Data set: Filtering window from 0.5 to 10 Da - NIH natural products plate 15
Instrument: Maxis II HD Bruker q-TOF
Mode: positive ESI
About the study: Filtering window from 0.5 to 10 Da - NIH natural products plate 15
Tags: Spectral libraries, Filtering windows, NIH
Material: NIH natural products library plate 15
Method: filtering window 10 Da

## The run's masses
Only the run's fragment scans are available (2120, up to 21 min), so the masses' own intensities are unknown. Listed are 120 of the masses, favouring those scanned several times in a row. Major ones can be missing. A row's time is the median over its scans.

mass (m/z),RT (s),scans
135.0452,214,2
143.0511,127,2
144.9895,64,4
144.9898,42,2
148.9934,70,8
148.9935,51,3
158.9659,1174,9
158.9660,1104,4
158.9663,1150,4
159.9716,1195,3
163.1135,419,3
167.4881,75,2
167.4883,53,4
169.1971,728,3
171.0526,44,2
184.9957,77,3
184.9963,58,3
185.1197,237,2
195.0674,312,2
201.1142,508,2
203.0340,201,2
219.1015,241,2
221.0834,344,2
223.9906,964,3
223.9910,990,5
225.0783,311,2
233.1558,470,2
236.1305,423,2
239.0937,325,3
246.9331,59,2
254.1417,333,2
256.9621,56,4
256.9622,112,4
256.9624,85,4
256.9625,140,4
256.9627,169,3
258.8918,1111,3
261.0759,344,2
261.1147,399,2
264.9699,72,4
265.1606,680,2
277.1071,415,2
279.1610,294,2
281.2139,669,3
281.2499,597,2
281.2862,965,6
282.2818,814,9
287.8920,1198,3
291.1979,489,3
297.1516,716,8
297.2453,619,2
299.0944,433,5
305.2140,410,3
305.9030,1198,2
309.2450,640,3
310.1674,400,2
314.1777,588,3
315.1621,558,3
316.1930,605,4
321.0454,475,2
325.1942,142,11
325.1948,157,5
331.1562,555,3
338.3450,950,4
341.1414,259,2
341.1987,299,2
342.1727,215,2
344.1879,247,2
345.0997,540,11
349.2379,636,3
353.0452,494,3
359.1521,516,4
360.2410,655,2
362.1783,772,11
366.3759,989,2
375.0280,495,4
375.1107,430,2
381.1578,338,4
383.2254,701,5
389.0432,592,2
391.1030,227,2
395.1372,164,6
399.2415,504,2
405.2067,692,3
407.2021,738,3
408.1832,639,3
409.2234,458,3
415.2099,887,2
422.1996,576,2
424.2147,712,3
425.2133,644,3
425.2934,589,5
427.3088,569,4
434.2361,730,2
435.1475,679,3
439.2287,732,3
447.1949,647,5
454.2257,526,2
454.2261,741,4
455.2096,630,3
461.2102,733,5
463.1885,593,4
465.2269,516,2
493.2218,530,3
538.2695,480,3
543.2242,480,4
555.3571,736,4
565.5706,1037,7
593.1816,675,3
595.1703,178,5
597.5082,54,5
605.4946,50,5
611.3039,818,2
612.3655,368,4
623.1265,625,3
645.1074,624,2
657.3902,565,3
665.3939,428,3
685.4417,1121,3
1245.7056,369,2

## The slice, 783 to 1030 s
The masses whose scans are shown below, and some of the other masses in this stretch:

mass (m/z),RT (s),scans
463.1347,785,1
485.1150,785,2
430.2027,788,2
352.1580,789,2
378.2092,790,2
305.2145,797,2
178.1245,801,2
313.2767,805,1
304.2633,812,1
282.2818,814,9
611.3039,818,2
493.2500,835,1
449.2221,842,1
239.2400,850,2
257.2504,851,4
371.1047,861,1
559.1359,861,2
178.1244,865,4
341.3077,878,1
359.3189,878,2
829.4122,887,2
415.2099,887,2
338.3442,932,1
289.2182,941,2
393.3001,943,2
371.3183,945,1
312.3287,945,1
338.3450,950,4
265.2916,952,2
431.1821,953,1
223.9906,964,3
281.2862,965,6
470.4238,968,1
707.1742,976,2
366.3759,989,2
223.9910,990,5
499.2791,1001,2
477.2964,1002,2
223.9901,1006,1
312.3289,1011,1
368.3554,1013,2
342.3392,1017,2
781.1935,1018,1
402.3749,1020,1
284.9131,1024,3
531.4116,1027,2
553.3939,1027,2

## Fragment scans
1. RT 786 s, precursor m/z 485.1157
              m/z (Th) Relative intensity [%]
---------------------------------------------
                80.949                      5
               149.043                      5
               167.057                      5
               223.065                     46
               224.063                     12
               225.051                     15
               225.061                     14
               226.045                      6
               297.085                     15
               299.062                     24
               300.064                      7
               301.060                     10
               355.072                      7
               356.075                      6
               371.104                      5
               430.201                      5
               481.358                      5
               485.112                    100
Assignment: Reads as siloxane background ion.

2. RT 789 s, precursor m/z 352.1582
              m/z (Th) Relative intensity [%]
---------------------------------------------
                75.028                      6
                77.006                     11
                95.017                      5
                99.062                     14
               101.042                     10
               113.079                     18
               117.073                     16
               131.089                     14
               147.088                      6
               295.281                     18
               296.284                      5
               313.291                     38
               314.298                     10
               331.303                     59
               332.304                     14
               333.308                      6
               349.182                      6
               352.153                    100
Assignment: No confident match or formula.

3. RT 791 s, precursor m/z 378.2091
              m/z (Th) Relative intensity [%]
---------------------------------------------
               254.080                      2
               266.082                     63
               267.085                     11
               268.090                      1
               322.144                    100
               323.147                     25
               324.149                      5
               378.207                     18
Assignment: C24H28NO3+; most likely C24H27NO3 as [M+H]+. No structure assigned. Class: Quinolines and derivatives.
Fragment ions: 378.207 C24H28NO3+ (precursor) | 322.144 C20H20NO3+ loss of C4H8 | 266.082 C16H12NO3+ loss of C8H16

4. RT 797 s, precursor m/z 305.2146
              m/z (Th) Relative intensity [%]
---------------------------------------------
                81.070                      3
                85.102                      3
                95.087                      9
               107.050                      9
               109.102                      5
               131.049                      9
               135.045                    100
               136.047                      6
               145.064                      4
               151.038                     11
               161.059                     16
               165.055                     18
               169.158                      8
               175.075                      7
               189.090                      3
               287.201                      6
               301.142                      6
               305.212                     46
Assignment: C19H29O3+; most likely C19H28O3 as [M+H]+. No structure assigned. Class: Benzodioxoles.
Possible structures for C19H28O3 [M+H]+ (probability): CCCCCCCCCCC(=O)Cc1ccc2c(c1)OCO2 (in silico) (11%) | 1-(1,3-benzodioxol-5-yl)dodecan-3-one, CCCCCCCCCC(=O)CCc1ccc2c(c1)OCO2 (6%) | 5-(3-decyloxiran-2-yl)-1,3-benzodioxole, CCCCCCCCCCC1OC1c1ccc2c(c1)OCO2 (in silico) (5%) | 2-Dodecanone, 12-(1,3-benzodioxol-5-yl)-, CC(=O)CCCCCCCCCCc1ccc2c(c1)OCO2 (4%) | not listed (74%)
Fragment ions: 305.212 C19H29O3+ (precursor) | 287.201 C19H27O2+ loss of H2O | 175.075 C11H11O2+ loss of C8H18O | 165.055 C9H9O3+ loss of C10H20 | 161.059 C10H9O2+ loss of C9H20O | 151.038 C8H7O3+ loss of C11H22 | 135.045 C8H7O2+ loss of C11H22O | 131.049 C9H7O+ loss of C10H22O2 | 109.102 C8H13+ loss of C11H16O3 | 107.050 C7H7O+ loss of C12H22O2

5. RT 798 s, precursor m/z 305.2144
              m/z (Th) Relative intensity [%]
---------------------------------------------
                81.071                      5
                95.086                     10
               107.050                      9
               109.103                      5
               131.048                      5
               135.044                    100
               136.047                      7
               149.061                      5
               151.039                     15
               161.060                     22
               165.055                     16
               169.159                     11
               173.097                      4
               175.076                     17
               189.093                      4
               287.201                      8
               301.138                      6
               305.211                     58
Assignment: C19H29O3+; most likely C19H28O3 as [M+H]+. No structure assigned. Class: Benzodioxoles.
Possible structures for C19H28O3 [M+H]+ (probability): CCCCCCCCCCC(=O)Cc1ccc2c(c1)OCO2 (in silico) (11%) | 1-(1,3-benzodioxol-5-yl)dodecan-3-one, CCCCCCCCCC(=O)CCc1ccc2c(c1)OCO2 (6%) | 5-(3-decyloxiran-2-yl)-1,3-benzodioxole, CCCCCCCCCCC1OC1c1ccc2c(c1)OCO2 (in silico) (5%) | 2-Dodecanone, 12-(1,3-benzodioxol-5-yl)-, CC(=O)CCCCCCCCCCc1ccc2c(c1)OCO2 (4%) | not listed (74%)
Fragment ions: 305.211 C19H29O3+ (precursor) | 287.201 C19H27O2+ loss of H2O | 175.076 C11H11O2+ loss of C8H18O | 169.159 C11H21O+ loss of C8H8O2 | 165.055 C9H9O3+ loss of C10H20 | 161.060 C10H9O2+ loss of C9H20O | 151.039 C8H7O3+ loss of C11H22 | 135.044 C8H7O2+ loss of C11H22O | 95.086 C7H11+ | 81.071 C6H9+

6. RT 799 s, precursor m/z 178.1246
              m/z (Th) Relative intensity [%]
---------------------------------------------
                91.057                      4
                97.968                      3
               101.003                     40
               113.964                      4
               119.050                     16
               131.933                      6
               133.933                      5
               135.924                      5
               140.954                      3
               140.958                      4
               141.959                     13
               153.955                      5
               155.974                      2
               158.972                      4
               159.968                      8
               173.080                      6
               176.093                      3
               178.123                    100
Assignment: Tentative composition C11H16NO+. This scan alone may not settle the call.

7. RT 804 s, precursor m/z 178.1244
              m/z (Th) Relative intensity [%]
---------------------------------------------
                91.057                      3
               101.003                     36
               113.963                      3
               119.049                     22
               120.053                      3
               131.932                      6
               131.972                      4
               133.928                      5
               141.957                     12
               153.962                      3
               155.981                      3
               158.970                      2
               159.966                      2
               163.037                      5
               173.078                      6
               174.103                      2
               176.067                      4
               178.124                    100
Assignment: Tentative composition C11H16NO+. This scan alone may not settle the call.

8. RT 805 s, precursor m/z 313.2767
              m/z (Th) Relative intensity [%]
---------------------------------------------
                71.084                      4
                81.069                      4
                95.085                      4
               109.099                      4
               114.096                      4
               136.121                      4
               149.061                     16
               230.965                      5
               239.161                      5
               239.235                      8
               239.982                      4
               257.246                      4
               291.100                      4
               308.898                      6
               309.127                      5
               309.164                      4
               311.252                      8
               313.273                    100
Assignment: Tentative composition C19H37O3+. This spectrum alone may not be enough to confirm it.

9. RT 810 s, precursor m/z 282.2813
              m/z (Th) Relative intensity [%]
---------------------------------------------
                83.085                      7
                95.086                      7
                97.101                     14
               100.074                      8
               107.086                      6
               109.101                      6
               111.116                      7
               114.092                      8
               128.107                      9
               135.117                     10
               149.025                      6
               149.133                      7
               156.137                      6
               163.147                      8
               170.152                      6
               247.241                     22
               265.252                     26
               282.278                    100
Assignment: The ion is C18H36NO+. Class: Fatty Acyls.
Fragment ions: 282.278 C18H36NO+ (precursor) | 247.241 C18H31+ loss of H2O + NH3 | 149.133 C11H17+ | 135.117 C10H15+ | 128.107 C7H14NO+ loss of C11H22 | 114.092 C6H12NO+ loss of C12H24 | 111.116 C8H15+ loss of C10H21NO | 109.101 C8H13+ loss of C10H23NO | 107.086 C8H11+ | 97.101 C7H13+ loss of C11H23NO | 95.086 C7H11+ loss of C11H25NO | 83.085 C6H11+ loss of C12H25NO

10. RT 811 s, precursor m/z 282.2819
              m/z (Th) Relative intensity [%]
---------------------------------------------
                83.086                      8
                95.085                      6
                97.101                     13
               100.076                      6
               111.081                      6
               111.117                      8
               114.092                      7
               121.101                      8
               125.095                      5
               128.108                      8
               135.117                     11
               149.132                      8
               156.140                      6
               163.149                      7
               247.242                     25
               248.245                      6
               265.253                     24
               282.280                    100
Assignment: Tentatively the lipid FA 18:1 amide (C18H35NO, [M+H]+).
Fragment ions: 282.280 C18H36NO+ (precursor) | 265.253 C18H33O+ loss of NH3 | 247.242 C18H31+ loss of H2O + NH3 | 135.117 C10H15+ | 128.108 C7H14NO+ loss of C11H22 | 121.101 C9H13+ | 114.092 C6H12NO+ loss of C12H24 | 111.117 C8H15+ loss of C10H21NO | 111.081 C7H11O+ loss of C11H25N | 100.076 C5H10NO+ loss of C13H26 | 97.101 C7H13+ loss of C11H23NO | 95.085 C7H11+ loss of C11H25NO | 83.086 C6H11+ loss of C12H25NO

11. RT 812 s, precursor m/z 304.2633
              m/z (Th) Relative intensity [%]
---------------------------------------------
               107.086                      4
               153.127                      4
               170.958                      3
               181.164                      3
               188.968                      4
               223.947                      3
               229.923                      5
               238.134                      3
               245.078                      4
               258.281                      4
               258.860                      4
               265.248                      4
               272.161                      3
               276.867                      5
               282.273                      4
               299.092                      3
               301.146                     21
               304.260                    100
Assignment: Comes out with scan 10, and the two masses fit one molecule, C18H35NO, as [M+H]+ there and [M+Na]+ here. That would make the ion C18H35NNaO+.

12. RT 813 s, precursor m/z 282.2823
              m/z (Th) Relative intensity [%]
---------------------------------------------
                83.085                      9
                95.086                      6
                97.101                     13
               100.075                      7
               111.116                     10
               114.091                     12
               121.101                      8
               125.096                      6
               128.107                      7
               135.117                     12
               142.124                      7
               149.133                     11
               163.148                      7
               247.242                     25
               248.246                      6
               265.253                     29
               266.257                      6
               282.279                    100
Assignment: Tentatively the lipid FA 18:1 amide (C18H35NO, [M+H]+).
Fragment ions: 282.279 C18H36NO+ (precursor) | 265.253 C18H33O+ loss of NH3 | 247.242 C18H31+ loss of H2O + NH3 | 149.133 C11H17+ | 142.124 C8H16NO+ loss of C10H20 | 135.117 C10H15+ | 128.107 C7H14NO+ loss of C11H22 | 125.096 C8H13O+ loss of C10H23N | 121.101 C9H13+ | 114.091 C6H12NO+ loss of C12H24 | 111.116 C8H15+ loss of C10H21NO | 100.075 C5H10NO+ loss of C13H26 | 97.101 C7H13+ loss of C11H23NO | 95.086 C7H11+ loss of C11H25NO | 83.085 C6H11+ loss of C12H25NO

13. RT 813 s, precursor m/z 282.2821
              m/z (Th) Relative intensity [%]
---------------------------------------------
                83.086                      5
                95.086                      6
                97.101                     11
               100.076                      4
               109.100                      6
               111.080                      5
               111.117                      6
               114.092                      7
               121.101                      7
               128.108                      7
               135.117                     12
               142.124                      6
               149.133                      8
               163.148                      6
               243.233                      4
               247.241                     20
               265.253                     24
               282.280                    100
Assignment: Tentatively the lipid FA 18:1 amide (C18H35NO, [M+H]+).
Fragment ions: 282.280 C18H36NO+ (precursor) | 265.253 C18H33O+ loss of NH3 | 247.241 C18H31+ loss of H2O + NH3 | 149.133 C11H17+ | 142.124 C8H16NO+ loss of C10H20 | 135.117 C10H15+ | 121.101 C9H13+ | 114.092 C6H12NO+ loss of C12H24 | 111.117 C8H15+ loss of C10H21NO | 111.080 C7H11O+ loss of C11H25N | 109.100 C8H13+ loss of C10H23NO | 100.076 C5H10NO+ loss of C13H26 | 97.101 C7H13+ loss of C11H23NO | 95.086 C7H11+ loss of C11H25NO | 83.086 C6H11+ loss of C12H25NO

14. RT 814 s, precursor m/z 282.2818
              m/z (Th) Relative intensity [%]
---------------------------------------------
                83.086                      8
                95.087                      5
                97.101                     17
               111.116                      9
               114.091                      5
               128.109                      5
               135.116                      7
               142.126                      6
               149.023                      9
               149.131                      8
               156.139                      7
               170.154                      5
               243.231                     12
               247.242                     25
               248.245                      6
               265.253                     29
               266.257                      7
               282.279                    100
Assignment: The ion is C18H36NO+. This scan alone may not settle the call.

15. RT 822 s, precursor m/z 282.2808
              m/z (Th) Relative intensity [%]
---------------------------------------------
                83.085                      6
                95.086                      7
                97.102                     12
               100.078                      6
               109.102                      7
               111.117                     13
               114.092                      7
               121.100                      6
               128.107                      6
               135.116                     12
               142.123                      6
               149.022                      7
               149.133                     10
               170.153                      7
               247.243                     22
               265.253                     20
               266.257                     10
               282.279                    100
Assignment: Tentatively the lipid FA 18:1 amide (C18H35NO, [M+H]+).
Fragment ions: 282.279 C18H36NO+ (precursor) | 265.253 C18H33O+ loss of NH3 | 247.243 C18H31+ loss of H2O + NH3 | 170.153 C10H20NO+ loss of C8H16 | 149.133 C11H17+ | 142.123 C8H16NO+ loss of C10H20 | 135.116 C10H15+ | 128.107 C7H14NO+ loss of C11H22 | 114.092 C6H12NO+ loss of C12H24 | 111.117 C8H15+ loss of C10H21NO | 109.102 C8H13+ loss of C10H23NO | 97.102 C7H13+ loss of C11H23NO | 95.086 C7H11+ loss of C11H25NO | 83.085 C6H11+ loss of C12H25NO

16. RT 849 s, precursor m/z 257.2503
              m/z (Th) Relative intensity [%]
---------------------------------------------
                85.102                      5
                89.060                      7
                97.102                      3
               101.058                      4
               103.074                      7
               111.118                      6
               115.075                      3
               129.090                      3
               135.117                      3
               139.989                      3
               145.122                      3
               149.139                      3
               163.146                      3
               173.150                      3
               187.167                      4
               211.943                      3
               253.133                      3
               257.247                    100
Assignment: Tentative composition C16H33O2+.

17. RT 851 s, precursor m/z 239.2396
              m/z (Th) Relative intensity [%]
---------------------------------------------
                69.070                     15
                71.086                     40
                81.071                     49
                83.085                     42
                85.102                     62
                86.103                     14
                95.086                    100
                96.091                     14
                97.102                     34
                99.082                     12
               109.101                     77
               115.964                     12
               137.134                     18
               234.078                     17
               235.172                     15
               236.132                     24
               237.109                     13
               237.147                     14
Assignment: C16H31O+; most likely C16H32O2 as [M+H-H2O]+. No structure assigned. Class: Fatty Acyls. This scan alone may not settle the call.
Fragment ions: 137.134 C10H17+ loss of C6H14O | 109.101 C8H13+ loss of C8H18O | 95.086 C7H11+ loss of C9H20O | 85.102 C6H13+ loss of C10H18O | 83.085 C6H11+ loss of C10H20O | 81.071 C6H9+ loss of C10H22O | 71.086 C5H11+ loss of C11H20O | 69.070 C5H9+ loss of C11H22O

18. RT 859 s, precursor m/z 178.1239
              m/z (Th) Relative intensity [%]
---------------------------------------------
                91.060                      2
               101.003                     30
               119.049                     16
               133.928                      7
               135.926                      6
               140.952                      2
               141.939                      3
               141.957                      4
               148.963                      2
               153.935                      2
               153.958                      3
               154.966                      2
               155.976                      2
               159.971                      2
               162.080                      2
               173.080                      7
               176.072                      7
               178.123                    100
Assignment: Tentative composition C11H16NO+. This scan alone may not settle the call.

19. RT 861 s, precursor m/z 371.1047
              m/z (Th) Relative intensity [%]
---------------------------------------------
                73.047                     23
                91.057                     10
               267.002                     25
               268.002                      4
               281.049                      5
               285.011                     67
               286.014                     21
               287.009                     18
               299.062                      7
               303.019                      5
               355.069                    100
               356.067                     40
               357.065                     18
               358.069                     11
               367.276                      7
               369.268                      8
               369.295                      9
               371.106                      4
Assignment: Reads as siloxane background ion.

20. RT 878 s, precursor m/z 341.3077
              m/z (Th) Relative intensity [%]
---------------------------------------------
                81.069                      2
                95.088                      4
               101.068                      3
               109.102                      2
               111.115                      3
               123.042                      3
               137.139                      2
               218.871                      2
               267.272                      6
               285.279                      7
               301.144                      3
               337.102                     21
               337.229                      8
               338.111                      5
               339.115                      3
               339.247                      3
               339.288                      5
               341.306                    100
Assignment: Tentative composition C21H41O3+.

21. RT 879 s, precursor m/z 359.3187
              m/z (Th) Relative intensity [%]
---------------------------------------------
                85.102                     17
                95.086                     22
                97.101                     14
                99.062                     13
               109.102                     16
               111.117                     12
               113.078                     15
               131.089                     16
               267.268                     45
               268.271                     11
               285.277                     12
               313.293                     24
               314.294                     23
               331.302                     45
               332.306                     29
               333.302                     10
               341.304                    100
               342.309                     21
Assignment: The ion is C21H43O4+.

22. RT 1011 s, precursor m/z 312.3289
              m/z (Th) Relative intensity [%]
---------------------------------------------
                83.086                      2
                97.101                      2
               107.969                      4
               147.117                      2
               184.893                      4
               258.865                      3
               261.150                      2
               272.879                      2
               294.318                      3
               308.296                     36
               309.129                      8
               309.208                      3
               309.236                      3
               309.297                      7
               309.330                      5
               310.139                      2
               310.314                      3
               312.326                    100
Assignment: Fragments with one fitting formula: 97.101 C7H13+, 83.086 C6H11+.

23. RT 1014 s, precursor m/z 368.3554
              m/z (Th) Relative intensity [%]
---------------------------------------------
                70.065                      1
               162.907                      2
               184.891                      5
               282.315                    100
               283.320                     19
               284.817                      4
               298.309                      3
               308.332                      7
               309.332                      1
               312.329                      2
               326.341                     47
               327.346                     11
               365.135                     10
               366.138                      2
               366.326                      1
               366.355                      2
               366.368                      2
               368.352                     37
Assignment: The ion is C23H46NO2+. This scan alone may not settle the call.
Fragment ions: 368.352 C23H46NO2+ (precursor) | 326.341 C21H44NO+ loss of C2H2O | 308.332 C21H42N+ loss of C2H4O2 | 282.315 C19H40N+ loss of C4H6O2

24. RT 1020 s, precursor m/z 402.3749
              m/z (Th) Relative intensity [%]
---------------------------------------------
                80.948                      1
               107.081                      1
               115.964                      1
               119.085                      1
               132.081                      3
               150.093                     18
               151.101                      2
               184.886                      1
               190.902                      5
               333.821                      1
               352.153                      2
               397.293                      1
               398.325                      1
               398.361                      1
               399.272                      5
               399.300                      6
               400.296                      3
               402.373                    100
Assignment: Tentative composition C27H48NO+. This scan alone may not settle the call.

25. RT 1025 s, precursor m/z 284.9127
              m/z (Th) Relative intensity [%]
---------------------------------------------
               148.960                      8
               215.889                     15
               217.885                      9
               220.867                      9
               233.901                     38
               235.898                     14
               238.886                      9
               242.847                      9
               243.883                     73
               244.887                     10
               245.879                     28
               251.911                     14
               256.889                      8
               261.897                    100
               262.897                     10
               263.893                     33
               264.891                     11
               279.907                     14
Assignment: Reads as inorganic or metal-containing ion.

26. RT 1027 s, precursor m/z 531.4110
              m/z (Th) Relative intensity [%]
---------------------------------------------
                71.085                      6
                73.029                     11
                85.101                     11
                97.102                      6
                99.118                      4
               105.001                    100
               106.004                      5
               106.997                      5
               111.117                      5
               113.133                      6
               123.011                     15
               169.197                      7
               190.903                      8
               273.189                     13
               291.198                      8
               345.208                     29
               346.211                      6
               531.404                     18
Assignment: [M+H]+ of C30H58O5S; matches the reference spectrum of CCCCCCCCCCCCOC(=O)CCSCCC(=O)OCCCCCCC(O)CCCCC. The spectrum does not place double bonds or branches. Class: Carboxylic acids and derivatives.
Fragment ions: 531.404 C30H59O5S+ (precursor) | 273.189 C15H29O2S+ | 123.011 C3H7O3S+ | 113.133 C8H17+ | 111.117 C8H15+ | 105.001 C3H5O2S+ | 99.118 C7H15+ | 97.102 C7H13+ | 85.101 C6H13+ | 73.029 C3H5O2+ | 71.085 C5H11+

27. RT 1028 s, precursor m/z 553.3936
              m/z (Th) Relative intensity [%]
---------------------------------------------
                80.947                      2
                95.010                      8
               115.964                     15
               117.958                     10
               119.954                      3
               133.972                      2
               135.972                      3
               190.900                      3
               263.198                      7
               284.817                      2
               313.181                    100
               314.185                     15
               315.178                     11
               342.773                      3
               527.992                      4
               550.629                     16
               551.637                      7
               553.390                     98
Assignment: Appears at about the same time as scan 26, and the two masses fit one molecule, C30H58O5S, as [M+H]+ there and [M+Na]+ here. The ion is then C30H58NaO5S+.
Possible structures for C30H58O5S [M+Na]+ (probability): Didodecyl 3,3'-sulphinylbispropionate, CCCCCCCCCCCCOC(=O)CC[S+]([O-])CCC(=O)OCCCCCCCCCCCC (48%) | not listed (52%)
Fragment ions: 553.390 C30H58NaO5S+ (precursor) | 313.181 C15H30NaO3S+ | 263.198 C15H28NaO2+ | 95.010 C3H4NaO2+

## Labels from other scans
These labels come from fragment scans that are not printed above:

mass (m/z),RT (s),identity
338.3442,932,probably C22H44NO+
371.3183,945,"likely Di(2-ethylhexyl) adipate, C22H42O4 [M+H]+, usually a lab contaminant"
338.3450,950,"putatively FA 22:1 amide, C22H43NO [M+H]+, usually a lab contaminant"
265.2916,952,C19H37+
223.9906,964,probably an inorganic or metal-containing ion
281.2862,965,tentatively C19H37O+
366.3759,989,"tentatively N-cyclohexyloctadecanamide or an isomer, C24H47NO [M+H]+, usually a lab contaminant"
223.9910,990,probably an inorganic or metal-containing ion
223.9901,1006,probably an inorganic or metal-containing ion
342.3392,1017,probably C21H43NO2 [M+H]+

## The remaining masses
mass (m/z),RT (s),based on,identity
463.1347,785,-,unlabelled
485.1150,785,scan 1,probably a siloxane background ion
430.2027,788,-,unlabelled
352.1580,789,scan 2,unlabelled
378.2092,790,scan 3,probably C24H27NO3 [M+H]+
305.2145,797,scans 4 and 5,probably C19H28O3 [M+H]+
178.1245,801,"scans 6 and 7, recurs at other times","tentatively C11H16NO+ (perhaps background, or a peak's tail)"
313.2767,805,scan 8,tentatively C19H37O3+
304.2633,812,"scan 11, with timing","probably [M+Na]+ of the molecule that gives 282.2818 (tentatively FA 18:1 amide), usually a lab contaminant"
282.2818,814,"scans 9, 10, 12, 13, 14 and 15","tentatively FA 18:1 amide, C18H35NO [M+H]+, usually a lab contaminant"
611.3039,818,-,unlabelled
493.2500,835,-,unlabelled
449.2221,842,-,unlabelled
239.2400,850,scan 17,probably C16H32O2 [M+H-H2O]+
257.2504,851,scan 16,tentatively C16H33O2+
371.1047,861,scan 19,probably a siloxane background ion
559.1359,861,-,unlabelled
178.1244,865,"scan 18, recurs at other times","tentatively C11H16NO+ (perhaps background, or a peak's tail)"
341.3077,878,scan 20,tentatively C21H41O3+
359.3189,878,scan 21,probably C21H43O4+
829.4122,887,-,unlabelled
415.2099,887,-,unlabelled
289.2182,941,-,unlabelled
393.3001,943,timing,"probably [M+Na]+ of the molecule that gives 371.3183 (likely Di(2-ethylhexyl) adipate), usually a lab contaminant"
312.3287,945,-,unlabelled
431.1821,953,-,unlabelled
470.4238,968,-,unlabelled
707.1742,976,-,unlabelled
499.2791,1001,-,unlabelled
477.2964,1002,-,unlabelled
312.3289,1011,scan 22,unlabelled
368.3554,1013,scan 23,probably C23H46NO2+
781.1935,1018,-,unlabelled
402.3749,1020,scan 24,tentatively C27H48NO+
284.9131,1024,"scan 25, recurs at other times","probably an inorganic or metal-containing ion (perhaps background, or a peak's tail)"
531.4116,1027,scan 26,"putatively CCCCCCCCCCCCOC(=O)CCSCCC(=O)OCCCCCCC(O)CCCCC or an isomer, C30H58O5S [M+H]+, usually a lab contaminant"
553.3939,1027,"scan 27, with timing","probably [M+Na]+ of the molecule that gives 531.4116 (putatively CCCCCCCCCCCCOC(=O)CCSCCC(=O)OCCCCCCC(O)CCCCC or an isomer), usually a lab contaminant"

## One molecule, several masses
- At 814 s, 2 masses probably come from one molecule, tentatively FA 18:1 amide (C18H35NO), usually a lab contaminant: 282.2818 [M+H]+ and 304.2633 [M+Na]+.
- At 945 s, 2 masses probably come from one molecule, likely Di(2-ethylhexyl) adipate (C22H42O4), usually a lab contaminant: 371.3183 [M+H]+ and 393.3001 [M+Na]+.
- At 1027 s, 2 masses probably come from one molecule, putatively CCCCCCCCCCCCOC(=O)CCSCCC(=O)OCCCCCCC(O)CCCCC or an isomer (C30H58O5S), usually a lab contaminant: 531.4116 [M+H]+ and 553.3939 [M+Na]+.